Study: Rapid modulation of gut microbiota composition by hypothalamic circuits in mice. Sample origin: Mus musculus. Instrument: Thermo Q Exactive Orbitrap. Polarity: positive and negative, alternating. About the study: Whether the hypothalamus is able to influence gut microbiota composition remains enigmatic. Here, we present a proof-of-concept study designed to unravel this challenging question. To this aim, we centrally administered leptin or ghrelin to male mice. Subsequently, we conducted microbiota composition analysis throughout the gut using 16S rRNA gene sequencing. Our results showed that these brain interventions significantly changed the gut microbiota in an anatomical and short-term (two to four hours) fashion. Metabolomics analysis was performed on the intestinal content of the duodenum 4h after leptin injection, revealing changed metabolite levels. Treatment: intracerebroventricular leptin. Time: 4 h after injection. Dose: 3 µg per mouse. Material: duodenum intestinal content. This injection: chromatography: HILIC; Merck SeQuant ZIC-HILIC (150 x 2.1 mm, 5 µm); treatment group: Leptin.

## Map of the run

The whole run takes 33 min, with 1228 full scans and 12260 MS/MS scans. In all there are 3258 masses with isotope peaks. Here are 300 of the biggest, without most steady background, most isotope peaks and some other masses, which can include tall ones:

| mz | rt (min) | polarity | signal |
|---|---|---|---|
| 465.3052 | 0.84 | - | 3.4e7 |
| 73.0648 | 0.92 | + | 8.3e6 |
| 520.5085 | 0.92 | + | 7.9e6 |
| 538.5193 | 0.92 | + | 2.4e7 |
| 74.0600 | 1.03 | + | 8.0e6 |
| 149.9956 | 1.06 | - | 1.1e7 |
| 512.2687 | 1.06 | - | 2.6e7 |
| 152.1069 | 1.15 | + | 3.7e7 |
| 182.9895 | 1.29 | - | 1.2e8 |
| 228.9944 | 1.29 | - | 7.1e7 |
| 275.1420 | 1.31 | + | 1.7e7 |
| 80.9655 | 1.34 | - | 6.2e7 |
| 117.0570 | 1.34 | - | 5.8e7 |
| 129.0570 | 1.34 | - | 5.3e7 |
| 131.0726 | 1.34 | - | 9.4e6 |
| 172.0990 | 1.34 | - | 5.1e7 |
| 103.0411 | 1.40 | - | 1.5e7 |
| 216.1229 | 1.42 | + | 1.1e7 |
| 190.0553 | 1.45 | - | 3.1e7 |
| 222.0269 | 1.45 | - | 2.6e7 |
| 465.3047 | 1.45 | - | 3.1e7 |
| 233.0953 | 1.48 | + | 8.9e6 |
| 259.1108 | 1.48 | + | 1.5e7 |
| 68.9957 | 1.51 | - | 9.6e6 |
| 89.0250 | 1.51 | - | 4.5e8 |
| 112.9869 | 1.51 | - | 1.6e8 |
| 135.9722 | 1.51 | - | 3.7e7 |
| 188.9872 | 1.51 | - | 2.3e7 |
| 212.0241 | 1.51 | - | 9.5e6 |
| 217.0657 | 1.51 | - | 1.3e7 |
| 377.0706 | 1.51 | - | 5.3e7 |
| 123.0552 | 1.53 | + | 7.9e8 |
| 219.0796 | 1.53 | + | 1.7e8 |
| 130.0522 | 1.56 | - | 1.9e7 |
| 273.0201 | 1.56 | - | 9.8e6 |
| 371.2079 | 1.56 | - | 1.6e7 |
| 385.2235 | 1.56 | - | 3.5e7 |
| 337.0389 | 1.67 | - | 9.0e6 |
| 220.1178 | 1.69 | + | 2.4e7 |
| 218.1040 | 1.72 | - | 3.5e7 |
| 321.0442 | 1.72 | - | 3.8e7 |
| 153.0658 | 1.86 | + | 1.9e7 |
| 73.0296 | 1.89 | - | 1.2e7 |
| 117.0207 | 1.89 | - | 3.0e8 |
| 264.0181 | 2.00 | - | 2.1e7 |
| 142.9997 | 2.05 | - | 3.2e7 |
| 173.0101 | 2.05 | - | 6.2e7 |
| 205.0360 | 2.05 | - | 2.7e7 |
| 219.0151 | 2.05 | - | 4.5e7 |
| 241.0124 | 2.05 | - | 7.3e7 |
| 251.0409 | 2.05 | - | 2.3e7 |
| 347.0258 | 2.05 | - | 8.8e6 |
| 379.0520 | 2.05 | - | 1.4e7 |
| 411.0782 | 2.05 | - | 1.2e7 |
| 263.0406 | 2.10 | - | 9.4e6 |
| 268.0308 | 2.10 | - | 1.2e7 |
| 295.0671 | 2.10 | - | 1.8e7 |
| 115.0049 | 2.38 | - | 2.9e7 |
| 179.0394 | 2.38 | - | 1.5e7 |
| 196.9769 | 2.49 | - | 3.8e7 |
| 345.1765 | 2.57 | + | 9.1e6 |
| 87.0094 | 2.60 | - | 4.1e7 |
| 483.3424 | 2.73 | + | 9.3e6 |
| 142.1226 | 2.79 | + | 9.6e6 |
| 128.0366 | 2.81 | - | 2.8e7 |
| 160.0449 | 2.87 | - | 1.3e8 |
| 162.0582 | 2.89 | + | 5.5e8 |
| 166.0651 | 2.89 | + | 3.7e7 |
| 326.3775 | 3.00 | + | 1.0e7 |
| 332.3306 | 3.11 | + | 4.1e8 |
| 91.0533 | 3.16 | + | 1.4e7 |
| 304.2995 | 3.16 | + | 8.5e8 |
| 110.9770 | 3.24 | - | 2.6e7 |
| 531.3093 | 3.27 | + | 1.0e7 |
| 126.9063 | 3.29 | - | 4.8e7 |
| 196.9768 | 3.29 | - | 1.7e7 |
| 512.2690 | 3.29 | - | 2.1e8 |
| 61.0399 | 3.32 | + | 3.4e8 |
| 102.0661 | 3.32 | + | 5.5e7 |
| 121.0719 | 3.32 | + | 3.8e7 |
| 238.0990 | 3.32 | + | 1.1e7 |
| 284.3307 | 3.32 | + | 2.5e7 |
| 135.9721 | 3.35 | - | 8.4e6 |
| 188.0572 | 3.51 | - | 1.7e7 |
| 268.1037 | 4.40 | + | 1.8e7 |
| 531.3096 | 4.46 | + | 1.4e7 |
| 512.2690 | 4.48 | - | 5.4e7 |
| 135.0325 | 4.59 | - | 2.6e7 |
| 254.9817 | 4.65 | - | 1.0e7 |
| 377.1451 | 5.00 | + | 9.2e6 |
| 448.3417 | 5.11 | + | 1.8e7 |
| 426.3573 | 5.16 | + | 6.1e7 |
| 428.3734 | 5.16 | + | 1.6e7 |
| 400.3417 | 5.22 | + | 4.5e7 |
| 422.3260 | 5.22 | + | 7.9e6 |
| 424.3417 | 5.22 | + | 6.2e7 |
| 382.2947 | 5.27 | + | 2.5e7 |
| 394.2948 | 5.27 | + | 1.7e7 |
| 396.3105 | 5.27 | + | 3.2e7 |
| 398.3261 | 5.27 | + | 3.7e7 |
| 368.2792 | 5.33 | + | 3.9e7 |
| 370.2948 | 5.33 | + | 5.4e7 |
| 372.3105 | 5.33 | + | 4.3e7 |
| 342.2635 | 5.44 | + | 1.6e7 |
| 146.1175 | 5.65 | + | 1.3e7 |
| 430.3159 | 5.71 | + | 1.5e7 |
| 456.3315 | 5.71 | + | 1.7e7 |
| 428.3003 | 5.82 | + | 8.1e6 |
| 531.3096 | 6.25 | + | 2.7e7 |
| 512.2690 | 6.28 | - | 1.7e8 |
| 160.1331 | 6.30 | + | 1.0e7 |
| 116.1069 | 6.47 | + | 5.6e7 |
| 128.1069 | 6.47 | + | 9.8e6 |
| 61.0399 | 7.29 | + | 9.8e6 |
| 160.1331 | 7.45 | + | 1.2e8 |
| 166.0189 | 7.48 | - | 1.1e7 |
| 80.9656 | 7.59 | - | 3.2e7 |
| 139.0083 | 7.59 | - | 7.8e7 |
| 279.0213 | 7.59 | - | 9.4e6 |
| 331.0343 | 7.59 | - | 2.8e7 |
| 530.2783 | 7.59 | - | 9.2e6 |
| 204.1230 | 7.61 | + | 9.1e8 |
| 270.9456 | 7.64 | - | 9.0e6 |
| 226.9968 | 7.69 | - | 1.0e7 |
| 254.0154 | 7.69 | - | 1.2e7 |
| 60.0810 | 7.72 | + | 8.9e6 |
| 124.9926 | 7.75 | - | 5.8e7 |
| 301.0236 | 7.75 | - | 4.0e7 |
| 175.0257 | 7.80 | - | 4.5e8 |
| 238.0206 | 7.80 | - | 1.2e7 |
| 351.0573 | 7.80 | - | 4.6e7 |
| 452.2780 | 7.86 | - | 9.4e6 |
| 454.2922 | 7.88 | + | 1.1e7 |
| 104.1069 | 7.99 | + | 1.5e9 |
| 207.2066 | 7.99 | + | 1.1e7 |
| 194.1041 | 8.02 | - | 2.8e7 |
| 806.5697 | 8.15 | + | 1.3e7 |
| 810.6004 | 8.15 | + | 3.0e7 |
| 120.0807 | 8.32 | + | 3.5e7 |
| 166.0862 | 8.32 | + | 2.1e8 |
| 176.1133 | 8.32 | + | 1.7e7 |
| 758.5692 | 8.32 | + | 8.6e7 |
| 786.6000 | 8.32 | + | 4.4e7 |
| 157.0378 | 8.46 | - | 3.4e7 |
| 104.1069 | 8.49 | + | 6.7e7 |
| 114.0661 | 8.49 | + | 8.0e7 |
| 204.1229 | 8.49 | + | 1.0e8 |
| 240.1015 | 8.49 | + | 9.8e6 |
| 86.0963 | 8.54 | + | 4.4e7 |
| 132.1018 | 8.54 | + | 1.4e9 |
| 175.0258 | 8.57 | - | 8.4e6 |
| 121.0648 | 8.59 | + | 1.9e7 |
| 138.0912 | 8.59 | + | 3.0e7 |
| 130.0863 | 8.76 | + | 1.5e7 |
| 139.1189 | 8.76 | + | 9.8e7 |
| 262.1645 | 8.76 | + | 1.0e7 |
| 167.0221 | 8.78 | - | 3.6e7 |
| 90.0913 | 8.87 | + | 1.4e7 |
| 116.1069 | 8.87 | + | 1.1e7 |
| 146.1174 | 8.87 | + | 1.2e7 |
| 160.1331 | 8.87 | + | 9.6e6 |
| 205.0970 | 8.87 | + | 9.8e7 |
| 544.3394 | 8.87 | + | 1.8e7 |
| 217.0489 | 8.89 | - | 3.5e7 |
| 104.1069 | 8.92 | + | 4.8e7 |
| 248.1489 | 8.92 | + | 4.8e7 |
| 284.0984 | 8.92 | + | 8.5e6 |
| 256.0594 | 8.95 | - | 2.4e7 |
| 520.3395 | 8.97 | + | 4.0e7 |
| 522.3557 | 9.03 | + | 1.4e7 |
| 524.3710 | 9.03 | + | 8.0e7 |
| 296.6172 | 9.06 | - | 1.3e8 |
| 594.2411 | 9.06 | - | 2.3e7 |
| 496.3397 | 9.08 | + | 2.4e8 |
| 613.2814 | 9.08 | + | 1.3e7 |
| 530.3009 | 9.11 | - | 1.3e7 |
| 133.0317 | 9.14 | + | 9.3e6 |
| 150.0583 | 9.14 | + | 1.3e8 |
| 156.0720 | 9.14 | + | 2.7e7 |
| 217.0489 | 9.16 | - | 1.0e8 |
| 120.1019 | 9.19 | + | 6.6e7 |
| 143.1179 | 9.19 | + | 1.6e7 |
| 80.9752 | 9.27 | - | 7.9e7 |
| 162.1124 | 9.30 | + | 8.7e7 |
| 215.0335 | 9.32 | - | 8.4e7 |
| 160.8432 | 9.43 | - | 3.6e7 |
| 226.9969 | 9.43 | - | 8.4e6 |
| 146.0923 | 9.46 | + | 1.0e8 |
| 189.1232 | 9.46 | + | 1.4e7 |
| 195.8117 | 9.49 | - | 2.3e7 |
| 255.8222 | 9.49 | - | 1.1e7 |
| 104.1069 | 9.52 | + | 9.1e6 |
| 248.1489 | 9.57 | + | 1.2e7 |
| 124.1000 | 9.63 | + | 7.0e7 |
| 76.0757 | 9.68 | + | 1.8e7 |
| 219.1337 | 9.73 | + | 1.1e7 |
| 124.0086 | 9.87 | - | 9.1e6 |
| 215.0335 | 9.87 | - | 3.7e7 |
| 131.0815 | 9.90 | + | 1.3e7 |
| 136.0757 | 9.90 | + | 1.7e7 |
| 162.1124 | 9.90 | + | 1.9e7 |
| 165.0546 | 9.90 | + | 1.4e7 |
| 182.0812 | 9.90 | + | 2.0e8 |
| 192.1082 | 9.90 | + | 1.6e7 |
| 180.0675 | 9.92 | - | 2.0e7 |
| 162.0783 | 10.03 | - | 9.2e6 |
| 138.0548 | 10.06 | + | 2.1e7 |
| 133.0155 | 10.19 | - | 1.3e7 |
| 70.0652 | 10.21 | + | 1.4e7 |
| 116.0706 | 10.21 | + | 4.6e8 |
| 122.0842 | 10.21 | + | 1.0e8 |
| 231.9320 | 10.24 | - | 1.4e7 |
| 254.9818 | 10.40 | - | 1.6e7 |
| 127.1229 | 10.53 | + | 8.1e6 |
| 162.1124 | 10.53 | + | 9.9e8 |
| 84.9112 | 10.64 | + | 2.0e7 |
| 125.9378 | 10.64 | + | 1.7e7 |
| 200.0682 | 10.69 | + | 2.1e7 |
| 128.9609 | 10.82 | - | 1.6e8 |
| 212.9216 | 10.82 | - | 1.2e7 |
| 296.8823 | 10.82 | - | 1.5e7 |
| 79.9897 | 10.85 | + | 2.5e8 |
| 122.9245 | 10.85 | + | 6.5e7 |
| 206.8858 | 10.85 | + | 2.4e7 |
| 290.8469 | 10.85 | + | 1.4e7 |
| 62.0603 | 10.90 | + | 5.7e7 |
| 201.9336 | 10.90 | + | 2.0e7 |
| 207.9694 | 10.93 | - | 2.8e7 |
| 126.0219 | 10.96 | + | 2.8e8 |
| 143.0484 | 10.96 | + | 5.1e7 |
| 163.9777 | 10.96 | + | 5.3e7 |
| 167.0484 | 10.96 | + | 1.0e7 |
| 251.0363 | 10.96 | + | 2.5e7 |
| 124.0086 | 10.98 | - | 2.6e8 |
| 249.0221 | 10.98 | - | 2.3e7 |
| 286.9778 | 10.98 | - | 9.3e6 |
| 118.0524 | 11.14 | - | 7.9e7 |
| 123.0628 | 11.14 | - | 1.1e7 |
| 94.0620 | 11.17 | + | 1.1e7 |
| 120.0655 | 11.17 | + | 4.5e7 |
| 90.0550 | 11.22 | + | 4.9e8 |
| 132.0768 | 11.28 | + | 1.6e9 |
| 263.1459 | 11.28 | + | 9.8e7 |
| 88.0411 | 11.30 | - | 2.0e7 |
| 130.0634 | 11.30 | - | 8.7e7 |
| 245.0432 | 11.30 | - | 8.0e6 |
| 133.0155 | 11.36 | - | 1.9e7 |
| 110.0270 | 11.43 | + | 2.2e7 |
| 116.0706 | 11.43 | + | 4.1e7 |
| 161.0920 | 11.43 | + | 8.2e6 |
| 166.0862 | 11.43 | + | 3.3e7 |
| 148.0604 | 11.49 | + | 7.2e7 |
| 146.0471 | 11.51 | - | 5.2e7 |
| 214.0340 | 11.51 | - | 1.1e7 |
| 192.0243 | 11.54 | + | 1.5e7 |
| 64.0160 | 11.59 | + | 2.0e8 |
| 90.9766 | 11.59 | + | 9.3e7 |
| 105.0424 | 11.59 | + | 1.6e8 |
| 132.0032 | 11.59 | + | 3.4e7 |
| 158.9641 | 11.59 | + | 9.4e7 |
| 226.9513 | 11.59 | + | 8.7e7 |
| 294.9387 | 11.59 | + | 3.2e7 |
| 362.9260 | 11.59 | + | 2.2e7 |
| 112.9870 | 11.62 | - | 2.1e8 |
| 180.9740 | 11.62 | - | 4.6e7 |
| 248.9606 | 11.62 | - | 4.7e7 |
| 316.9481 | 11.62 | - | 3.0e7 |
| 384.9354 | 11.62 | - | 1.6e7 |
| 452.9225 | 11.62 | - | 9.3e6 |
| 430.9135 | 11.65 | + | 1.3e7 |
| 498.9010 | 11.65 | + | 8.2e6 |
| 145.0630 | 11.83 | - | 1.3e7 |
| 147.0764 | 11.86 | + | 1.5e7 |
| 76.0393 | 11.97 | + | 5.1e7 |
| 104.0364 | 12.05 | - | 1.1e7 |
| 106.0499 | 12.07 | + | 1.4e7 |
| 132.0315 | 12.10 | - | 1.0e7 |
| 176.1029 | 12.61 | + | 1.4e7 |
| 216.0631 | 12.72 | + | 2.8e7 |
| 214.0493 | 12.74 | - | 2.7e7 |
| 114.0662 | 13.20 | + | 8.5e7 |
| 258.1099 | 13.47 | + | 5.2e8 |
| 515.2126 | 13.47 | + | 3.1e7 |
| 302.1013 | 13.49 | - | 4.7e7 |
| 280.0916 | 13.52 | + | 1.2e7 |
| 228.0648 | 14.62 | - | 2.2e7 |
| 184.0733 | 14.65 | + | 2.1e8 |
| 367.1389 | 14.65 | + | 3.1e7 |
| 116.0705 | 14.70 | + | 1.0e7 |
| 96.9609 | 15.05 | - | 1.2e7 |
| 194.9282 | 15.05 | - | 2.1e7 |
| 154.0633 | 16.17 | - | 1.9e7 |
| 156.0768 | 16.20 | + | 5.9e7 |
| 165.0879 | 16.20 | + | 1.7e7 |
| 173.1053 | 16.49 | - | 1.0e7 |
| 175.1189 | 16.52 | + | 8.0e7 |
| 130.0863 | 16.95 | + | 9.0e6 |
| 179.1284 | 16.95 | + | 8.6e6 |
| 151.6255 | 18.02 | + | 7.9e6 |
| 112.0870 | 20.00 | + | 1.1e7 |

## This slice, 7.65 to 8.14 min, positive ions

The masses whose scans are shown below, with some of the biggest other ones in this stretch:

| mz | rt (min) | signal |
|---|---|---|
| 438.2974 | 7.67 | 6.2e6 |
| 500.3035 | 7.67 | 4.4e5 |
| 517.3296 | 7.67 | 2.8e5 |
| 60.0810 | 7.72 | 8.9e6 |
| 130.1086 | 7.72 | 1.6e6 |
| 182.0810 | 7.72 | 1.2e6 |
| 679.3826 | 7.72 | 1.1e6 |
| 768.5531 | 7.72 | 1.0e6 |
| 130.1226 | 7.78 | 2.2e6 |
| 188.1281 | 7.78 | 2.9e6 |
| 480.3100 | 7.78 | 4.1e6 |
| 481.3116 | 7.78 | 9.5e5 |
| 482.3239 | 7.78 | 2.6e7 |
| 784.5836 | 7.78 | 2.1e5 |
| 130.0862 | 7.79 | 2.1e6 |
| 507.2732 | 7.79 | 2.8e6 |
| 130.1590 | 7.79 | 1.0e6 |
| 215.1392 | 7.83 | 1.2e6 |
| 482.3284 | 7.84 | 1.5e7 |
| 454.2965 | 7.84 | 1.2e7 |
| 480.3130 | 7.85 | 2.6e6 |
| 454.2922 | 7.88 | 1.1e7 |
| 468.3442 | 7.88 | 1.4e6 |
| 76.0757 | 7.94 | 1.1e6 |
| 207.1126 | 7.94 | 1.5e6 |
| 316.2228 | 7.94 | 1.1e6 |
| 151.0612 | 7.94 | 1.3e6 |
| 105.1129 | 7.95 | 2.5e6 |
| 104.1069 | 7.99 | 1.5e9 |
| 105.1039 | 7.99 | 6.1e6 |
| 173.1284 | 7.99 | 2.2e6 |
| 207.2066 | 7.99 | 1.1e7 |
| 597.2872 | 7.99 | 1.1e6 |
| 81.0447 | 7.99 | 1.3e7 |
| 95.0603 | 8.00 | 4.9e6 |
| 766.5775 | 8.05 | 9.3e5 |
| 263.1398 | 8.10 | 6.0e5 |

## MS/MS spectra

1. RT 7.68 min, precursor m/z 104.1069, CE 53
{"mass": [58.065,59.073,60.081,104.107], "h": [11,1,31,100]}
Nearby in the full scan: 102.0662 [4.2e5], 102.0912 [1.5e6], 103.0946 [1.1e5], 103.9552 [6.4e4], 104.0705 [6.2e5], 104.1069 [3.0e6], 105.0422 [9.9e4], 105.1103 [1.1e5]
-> [M]+ of C5H14NO; best candidate, uncertain: Choline, C[N+](C)(C)CCO. (p = 0.66). Likely class: Organonitrogen compounds.
Fragment ions:
  58.065 = C3H8N+ (C2H6O lost)
  60.081 = C3H10N+ (C2H4O lost)
  104.107 = precursor
Ranked candidates for C5H14NO [M]+:
  0.66 Choline, C[N+](C)(C)CCO
  0.34 none of these

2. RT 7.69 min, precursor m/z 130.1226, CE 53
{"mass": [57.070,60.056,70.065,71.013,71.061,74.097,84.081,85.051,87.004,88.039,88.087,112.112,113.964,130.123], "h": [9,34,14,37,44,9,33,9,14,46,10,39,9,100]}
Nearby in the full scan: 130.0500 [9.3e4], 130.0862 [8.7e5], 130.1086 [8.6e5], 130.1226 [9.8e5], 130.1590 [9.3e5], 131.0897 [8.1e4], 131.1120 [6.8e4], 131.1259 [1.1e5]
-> Likely formula C7H15NO ([M+H]+, ion C7H16NO+). The spectrum may be mixed.

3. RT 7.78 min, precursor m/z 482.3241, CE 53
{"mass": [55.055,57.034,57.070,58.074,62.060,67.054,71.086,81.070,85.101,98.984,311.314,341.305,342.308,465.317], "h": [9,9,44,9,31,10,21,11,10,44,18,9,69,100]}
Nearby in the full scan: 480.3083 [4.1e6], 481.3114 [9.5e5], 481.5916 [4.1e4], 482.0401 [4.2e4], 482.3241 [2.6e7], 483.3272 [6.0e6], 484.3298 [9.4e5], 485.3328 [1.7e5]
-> Ion formula C23H49NO7P+; adduct and structure open.

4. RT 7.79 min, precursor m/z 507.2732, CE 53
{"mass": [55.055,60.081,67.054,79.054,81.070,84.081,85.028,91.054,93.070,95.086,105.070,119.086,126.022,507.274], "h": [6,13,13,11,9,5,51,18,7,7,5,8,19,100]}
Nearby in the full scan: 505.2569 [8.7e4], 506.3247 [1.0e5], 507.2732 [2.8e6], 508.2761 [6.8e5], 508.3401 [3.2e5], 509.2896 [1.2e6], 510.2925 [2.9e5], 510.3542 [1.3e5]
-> Ion formula probably C23H43N2O8S+. (p = 0.56).
Fragment ions:
  55.055 = C4H7+
  60.081 = C3H10N+
  67.054 = C5H7+
  79.054 = C6H7+
  81.070 = C6H9+
  84.081 = C5H10N+
  85.028 = C4H5O2+
  91.054 = C7H7+
  93.070 = C7H9+
  95.086 = C7H11+
  105.070 = C8H9+
  119.086 = C9H11+
  126.022 = C2H8NO3S+
  507.274 = precursor

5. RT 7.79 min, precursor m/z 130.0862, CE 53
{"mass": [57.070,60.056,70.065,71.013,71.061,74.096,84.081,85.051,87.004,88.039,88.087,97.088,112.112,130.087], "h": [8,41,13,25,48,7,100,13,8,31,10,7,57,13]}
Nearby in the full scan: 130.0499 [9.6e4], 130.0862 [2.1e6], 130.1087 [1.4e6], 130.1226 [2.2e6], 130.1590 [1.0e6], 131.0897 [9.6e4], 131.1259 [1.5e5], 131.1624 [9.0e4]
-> Likely formula C6H11NO2 ([M+H]+, ion C6H12NO2+). (p = 0.82) The spectrum may be mixed.
Fragment ions:
  57.070 = C4H9+ (C2H3NO2 lost)
  70.065 = C4H8N+ (C2H4O2 lost)
  71.013 = C3H3O2+ (C3H9N lost)
  74.096 = C4H12N+ (C2O2 lost)
  84.081 = C5H10N+ (CH2O2 lost)
  88.039 = C3H6NO2+ (C3H6 lost)
  130.087 = precursor

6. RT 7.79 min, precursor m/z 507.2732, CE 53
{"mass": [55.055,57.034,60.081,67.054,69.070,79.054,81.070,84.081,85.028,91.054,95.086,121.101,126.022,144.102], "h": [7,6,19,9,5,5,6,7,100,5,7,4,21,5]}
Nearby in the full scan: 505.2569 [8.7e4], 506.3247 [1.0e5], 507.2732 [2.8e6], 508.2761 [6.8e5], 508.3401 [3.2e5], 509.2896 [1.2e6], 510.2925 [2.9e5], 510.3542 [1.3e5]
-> Ion formula probably C23H43N2O8S+. (p = 0.56).
Fragment ions:
  55.055 = C4H7+
  57.034 = C3H5O+
  60.081 = C3H10N+
  67.054 = C5H7+
  69.070 = C5H9+
  79.054 = C6H7+
  81.070 = C6H9+
  84.081 = C5H10N+
  85.028 = C4H5O2+
  91.054 = C7H7+
  95.086 = C7H11+
  121.101 = C9H13+
  126.022 = C2H8NO3S+
  144.102 = C7H14NO2+

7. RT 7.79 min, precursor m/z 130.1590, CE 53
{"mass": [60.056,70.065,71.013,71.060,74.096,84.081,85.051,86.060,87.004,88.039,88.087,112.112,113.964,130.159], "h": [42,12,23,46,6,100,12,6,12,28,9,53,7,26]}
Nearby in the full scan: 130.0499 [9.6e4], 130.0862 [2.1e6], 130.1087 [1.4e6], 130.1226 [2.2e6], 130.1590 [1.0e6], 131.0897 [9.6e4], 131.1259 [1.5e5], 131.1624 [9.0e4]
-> Ion formula C8H20N+; adduct and structure open. Much of the strong signal is not assigned to this ion. The spectrum may be mixed.

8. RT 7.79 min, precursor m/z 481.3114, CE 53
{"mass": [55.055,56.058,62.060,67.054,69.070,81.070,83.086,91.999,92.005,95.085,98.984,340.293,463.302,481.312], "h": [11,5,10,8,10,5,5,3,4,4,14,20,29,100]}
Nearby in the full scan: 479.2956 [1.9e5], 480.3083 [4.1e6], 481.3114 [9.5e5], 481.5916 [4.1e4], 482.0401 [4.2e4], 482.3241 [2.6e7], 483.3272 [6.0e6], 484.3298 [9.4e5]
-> Ion formula C23H47NO7P+; adduct and structure open. (p = 0.98) Likely class: Glycerophospholipids. The selected precursor is its M+1 isotope peak.

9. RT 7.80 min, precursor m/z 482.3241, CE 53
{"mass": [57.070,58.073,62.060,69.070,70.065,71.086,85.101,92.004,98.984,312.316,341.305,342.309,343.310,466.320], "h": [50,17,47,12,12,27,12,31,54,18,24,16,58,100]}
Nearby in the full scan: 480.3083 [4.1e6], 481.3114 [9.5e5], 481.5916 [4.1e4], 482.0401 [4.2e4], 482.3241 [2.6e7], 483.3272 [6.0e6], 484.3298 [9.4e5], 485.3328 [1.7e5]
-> Ion formula C23H49NO7P+; adduct and structure open. (p = 0.96). Likely class: Glycerophospholipids.
Fragment ions:
  57.070 = C4H9+
  62.060 = C2H8NO+
  69.070 = C5H9+
  70.065 = C4H8N+
  71.086 = C5H11+
  85.101 = C6H13+
  98.984 = H4O4P+
  341.305 = C21H41O3+ (C2H8NO4P lost)

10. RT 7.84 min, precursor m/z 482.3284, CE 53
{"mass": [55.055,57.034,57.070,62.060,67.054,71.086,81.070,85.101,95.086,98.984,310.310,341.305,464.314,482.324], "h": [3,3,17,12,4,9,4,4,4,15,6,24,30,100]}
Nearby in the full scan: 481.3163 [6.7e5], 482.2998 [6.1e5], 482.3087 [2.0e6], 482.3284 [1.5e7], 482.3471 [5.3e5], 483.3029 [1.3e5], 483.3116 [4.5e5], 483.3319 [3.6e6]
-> Small ions: 95.086 C7H11+, 85.101 C6H13+, 81.070 C6H9+, 71.086 C5H11+, 67.054 C5H7+, 62.060 C2H8NO+, 57.070 C4H9+, 57.034 C3H5O+, 55.055 C4H7+.

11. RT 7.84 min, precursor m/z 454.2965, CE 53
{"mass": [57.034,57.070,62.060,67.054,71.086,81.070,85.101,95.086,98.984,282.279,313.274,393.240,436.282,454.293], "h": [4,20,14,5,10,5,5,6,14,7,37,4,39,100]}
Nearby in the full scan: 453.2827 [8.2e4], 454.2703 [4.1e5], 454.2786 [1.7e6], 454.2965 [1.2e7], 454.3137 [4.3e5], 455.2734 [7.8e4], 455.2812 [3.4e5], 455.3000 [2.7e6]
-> Small ions: 95.086 C7H11+, 85.101 C6H13+, 81.070 C6H9+, 71.086 C5H11+, 67.054 C5H7+, 62.060 C2H8NO+, 57.070 C4H9+, 57.034 C3H5O+.

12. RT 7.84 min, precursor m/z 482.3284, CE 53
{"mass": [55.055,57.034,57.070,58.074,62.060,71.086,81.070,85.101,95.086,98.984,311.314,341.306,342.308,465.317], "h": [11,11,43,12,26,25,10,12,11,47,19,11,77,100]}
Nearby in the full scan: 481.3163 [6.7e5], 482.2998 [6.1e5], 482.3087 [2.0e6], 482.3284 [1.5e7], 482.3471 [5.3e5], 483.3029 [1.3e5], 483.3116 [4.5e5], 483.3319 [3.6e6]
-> Small ions: 95.086 C7H11+, 85.101 C6H13+, 81.070 C6H9+, 71.086 C5H11+, 62.060 C2H8NO+, 57.070 C4H9+, 57.034 C3H5O+, 55.055 C4H7+.

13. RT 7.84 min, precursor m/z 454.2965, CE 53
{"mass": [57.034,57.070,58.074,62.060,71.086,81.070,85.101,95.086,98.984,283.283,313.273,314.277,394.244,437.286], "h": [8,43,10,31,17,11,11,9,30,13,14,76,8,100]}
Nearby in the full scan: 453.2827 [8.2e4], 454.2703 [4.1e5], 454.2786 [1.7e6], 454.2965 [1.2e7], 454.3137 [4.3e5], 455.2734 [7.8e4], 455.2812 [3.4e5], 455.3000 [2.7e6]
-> Small ions: 95.086 C7H11+, 85.101 C6H13+, 81.070 C6H9+, 71.086 C5H11+, 62.060 C2H8NO+, 57.070 C4H9+, 57.034 C3H5O+.

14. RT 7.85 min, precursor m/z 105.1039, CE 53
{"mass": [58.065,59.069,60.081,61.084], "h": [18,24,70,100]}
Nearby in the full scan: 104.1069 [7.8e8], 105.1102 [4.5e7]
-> Small ions: 60.081 C3H10N+, 58.065 C3H8N+. The spectrum may be mixed.

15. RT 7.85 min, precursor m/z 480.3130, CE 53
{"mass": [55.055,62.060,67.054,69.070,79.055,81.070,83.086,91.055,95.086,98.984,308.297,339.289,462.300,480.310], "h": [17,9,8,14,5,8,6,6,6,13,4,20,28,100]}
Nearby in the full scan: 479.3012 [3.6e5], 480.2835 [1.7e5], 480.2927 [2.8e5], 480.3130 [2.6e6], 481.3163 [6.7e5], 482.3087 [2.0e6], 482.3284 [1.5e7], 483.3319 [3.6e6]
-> Small ions: 95.086 C7H11+, 91.055 C7H7+, 83.086 C6H11+, 81.070 C6H9+, 79.055 C6H7+, 69.070 C5H9+, 67.054 C5H7+, 62.060 C2H8NO+, 55.055 C4H7+. Possible markers: 91.055 (benzyl or tropylium).

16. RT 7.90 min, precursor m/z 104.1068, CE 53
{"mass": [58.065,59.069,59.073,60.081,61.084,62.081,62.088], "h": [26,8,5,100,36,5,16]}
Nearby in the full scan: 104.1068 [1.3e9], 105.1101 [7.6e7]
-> [M]+ of C5H14NO; probably Choline, C[N+](C)(C)CCO or a near isomer. (p = 0.76). Likely class: Organonitrogen compounds.
Fragment ions:
  58.065 = C3H8N+ (C2H6O lost)
  60.081 = C3H10N+ (C2H4O lost)
Ranked candidates for C5H14NO [M]+:
  0.47 Choline, C[N+](C)(C)CCO
  0.53 none of these

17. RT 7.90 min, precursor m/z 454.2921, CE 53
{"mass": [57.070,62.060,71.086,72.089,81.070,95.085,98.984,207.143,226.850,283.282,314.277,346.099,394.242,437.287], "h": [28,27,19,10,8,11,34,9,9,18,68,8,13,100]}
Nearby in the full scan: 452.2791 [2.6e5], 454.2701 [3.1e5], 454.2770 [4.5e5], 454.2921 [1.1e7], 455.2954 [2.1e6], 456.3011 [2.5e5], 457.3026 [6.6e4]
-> Ion formula C21H45NO7P+; adduct and structure open.

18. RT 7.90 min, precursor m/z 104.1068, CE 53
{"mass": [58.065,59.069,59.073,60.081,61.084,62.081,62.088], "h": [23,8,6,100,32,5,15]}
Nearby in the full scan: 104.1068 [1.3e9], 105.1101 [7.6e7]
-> [M]+ of C5H14NO; probably Choline, C[N+](C)(C)CCO or a near isomer. (p = 0.76). Likely class: Organonitrogen compounds.
Fragment ions:
  58.065 = C3H8N+ (C2H6O lost)
  60.081 = C3H10N+ (C2H4O lost)
Ranked candidates for C5H14NO [M]+:
  0.47 Choline, C[N+](C)(C)CCO
  0.53 none of these

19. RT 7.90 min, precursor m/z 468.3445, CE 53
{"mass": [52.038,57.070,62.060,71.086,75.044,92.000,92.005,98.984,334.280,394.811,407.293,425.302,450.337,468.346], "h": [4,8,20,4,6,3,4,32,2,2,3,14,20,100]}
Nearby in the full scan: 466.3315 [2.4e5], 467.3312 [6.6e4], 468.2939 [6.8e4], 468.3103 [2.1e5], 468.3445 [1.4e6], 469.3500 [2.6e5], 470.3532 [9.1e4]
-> A weak lead: LPE O-18:0, C23H50NO6P, [M+H]+. (p = 0.62).
Fragment ions:
  57.070 = C4H9+
  62.060 = C2H8NO+
  71.086 = C5H11+
  75.044 = C3H7O2+
  98.984 = H4O4P+
  407.293 = C21H44O5P+ (C2H7NO lost)
  425.302 = C21H46O6P+ (C2H5N lost)
  468.346 = precursor

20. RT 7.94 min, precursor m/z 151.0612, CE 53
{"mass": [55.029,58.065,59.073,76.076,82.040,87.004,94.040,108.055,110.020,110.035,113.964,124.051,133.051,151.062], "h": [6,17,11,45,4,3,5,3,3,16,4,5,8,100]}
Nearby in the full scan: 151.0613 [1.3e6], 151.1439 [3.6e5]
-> Ion formula C6H7N4O+; adduct and structure open. A better scan would help confirm this.

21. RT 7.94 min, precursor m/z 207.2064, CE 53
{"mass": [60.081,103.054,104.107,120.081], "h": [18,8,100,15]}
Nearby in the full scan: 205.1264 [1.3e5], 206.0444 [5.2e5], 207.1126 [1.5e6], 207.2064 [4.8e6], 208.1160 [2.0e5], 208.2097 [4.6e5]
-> Ion formula probably C10H27N2O2+. (p = 0.66).
Fragment ions:
  60.081 = C3H10N+ (C7H17NO2 lost)
  104.107 = C5H14NO+ (C5H13NO lost)

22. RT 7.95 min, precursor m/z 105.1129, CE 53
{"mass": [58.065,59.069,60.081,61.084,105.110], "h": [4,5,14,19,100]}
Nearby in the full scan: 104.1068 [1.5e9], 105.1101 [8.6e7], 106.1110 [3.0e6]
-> Small ions: 60.081 C3H10N+, 58.065 C3H8N+.

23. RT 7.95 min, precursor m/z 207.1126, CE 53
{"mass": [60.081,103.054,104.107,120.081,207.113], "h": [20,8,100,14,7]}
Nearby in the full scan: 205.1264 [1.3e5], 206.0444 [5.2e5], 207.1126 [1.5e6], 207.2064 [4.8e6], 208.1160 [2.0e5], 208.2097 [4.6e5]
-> Ion formula probably C11H15N2O2+. The spectrum may be mixed.

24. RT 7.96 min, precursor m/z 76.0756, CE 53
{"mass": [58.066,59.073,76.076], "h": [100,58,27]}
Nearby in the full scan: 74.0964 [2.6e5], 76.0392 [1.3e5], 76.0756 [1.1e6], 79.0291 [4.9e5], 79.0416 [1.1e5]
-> [M+H]+ of C3H9NO; probably Trimethylamine N-oxide, C[N+](C)(C)[O-] or a near isomer. (p = 0.83). Likely class: Organonitrogen compounds.
Fragment ions:
  58.066 = C3H8N+ (H2O lost)
  76.076 = precursor
Ranked candidates for C3H9NO [M+H]+:
  0.45 Trimethylamine N-oxide, C[N+](C)(C)[O-]
  0.55 none of these

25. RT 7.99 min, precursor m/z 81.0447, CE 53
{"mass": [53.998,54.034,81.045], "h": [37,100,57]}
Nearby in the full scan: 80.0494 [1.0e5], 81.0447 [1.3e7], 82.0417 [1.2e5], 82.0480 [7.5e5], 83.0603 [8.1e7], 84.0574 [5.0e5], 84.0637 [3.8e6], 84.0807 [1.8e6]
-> Likely formula C4H4N2 ([M+H]+, ion C4H5N2+). (p = 0.88).
Fragment ions:
  54.034 = C3H4N+ (HCN lost)
  81.045 = precursor
Ranked candidates for C4H4N2 [M+H]+:
  0.29 Pyrimidine, c1cncnc1
  0.07 Pyridazine, c1ccnnc1
  0.07 Pyrazine, c1cnccn1
  0.57 none of these

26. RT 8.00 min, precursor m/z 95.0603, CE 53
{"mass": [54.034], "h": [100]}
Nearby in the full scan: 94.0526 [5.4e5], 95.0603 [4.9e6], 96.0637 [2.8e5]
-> Ion formula C5H7N2+; adduct and structure open. (p = 1.00).
Fragment ions:
  54.034 = C3H4N+ (C2H3N lost)

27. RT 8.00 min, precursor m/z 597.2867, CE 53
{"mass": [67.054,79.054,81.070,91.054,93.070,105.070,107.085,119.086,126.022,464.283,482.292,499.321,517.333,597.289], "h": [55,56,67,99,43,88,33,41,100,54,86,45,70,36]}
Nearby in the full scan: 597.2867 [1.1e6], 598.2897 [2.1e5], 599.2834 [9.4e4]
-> [M+NH4]+ of C26H45NO9S2; probably Taurochenodeoxycholic acid 3-sulfate, CC(CCC(=O)NCCS(=O)(=O)O)C1CCC2C3C(O)CC4CC(OS(=O)(=O)O)CCC4(C)C3CCC12C or a near isomer. (p = 0.82). Likely class: Steroids and steroid derivatives.
Fragment ions:
  67.054 = C5H7+
  79.054 = C6H7+
  81.070 = C6H9+
  91.054 = C7H7+
  93.070 = C7H9+
  105.070 = C8H9+
  107.085 = C8H11+
  119.086 = C9H11+
  126.022 = C2H8NO3S+
  499.321 = C26H47N2O5S+ (H2O4S lost)
  597.289 = precursor
Ranked candidates for C26H45NO9S2 [M+NH4]+:
  0.23 Taurochenodeoxycholic acid 3-sulfate, CC(CCC(=O)NCCS(=O)(=O)O)C1CCC2C3C(O)CC4CC(OS(=O)(=O)O)CCC4(C)C3CCC12C
  0.12 Taurochenodeoxycholic acid 7-sulfate, CC(CCC(=O)NCCS(=O)(=O)O)C1CCC2C3C(OS(=O)(=O)O)CC4CC(O)CCC4(C)C3CCC12C
  0.09 taurodeoxycholic acid 3-sulfate, CC(CCC(=O)NCCS(=O)(=O)O)C1CCC2C3CCC4CC(OS(=O)(=O)O)CCC4(C)C3CC(O)C12C
  0.56 none of these

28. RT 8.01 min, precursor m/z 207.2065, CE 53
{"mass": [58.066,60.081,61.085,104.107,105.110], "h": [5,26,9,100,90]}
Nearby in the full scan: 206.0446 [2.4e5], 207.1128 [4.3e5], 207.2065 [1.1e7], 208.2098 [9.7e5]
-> Possibly a dimer of the ion at 104.107. Small ions: 104.107 C5H14NO+, 60.081 C3H10N+. Possible markers: 104.107 (choline).

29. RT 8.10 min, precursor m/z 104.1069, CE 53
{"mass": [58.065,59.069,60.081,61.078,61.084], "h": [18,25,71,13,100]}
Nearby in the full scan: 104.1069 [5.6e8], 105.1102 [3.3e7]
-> Choline, C[N+](C)(C)CCO; C5H14NO, [M]+. No standard was run. Much of the strong signal is not assigned to this ion.

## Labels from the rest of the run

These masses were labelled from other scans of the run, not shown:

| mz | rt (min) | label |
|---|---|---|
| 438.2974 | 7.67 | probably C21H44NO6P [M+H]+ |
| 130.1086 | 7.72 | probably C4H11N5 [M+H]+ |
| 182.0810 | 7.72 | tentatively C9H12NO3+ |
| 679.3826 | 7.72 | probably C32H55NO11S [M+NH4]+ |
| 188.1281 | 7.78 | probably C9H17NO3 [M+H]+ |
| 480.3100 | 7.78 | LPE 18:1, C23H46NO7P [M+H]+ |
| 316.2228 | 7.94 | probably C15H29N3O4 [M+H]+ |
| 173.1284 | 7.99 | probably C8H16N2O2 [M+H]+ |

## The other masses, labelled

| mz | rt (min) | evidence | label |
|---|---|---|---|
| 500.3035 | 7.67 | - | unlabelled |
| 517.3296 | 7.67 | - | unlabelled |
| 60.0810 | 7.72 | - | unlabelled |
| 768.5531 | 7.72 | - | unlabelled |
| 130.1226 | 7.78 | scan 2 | probably C7H15NO [M+H]+ (the spectrum may be mixed) |
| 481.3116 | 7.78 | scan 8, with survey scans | probably an isotope peak of 480.3100 |
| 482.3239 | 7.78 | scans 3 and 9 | probably C23H49NO7P+ |
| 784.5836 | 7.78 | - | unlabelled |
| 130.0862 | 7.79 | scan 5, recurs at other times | probably C6H11NO2 [M+H]+ (the spectrum may be mixed) (perhaps background, or a peak's tail) |
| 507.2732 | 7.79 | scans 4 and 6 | tentatively C23H43N2O8S+ |
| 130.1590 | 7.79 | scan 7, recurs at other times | probably C8H20N+ (the spectrum may be mixed) (perhaps background, or a peak's tail) |
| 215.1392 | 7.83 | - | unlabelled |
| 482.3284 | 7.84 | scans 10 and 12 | unlabelled |
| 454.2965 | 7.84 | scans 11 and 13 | unlabelled |
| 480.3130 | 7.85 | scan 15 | unlabelled |
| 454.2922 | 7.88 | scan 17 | probably C21H45NO7P+ |
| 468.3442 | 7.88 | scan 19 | tentatively LPE O-18:0, C23H50NO6P [M+H]+ |
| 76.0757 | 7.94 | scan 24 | likely Trimethylamine N-oxide or an isomer, C3H9NO [M+H]+ |
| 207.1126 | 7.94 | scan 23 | tentatively C11H15N2O2+ (the spectrum may be mixed) |
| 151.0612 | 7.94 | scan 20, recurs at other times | probably C6H7N4O+ (perhaps background, or a peak's tail) |
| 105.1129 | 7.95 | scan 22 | unlabelled |
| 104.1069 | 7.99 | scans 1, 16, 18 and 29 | likely Choline or an isomer, C5H14NO [M]+ |
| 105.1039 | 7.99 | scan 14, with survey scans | probably an isotope peak of 104.1069 |
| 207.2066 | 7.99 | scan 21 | tentatively C10H27N2O2+ |
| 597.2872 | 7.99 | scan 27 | likely Taurochenodeoxycholic acid 3-sulfate or an isomer, C26H45NO9S2 [M+NH4]+ |
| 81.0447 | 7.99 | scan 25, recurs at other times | probably C4H4N2 [M+H]+ (perhaps background, or a peak's tail) |
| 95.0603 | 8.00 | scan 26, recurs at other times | C5H7N2+ (perhaps background, or a peak's tail) |
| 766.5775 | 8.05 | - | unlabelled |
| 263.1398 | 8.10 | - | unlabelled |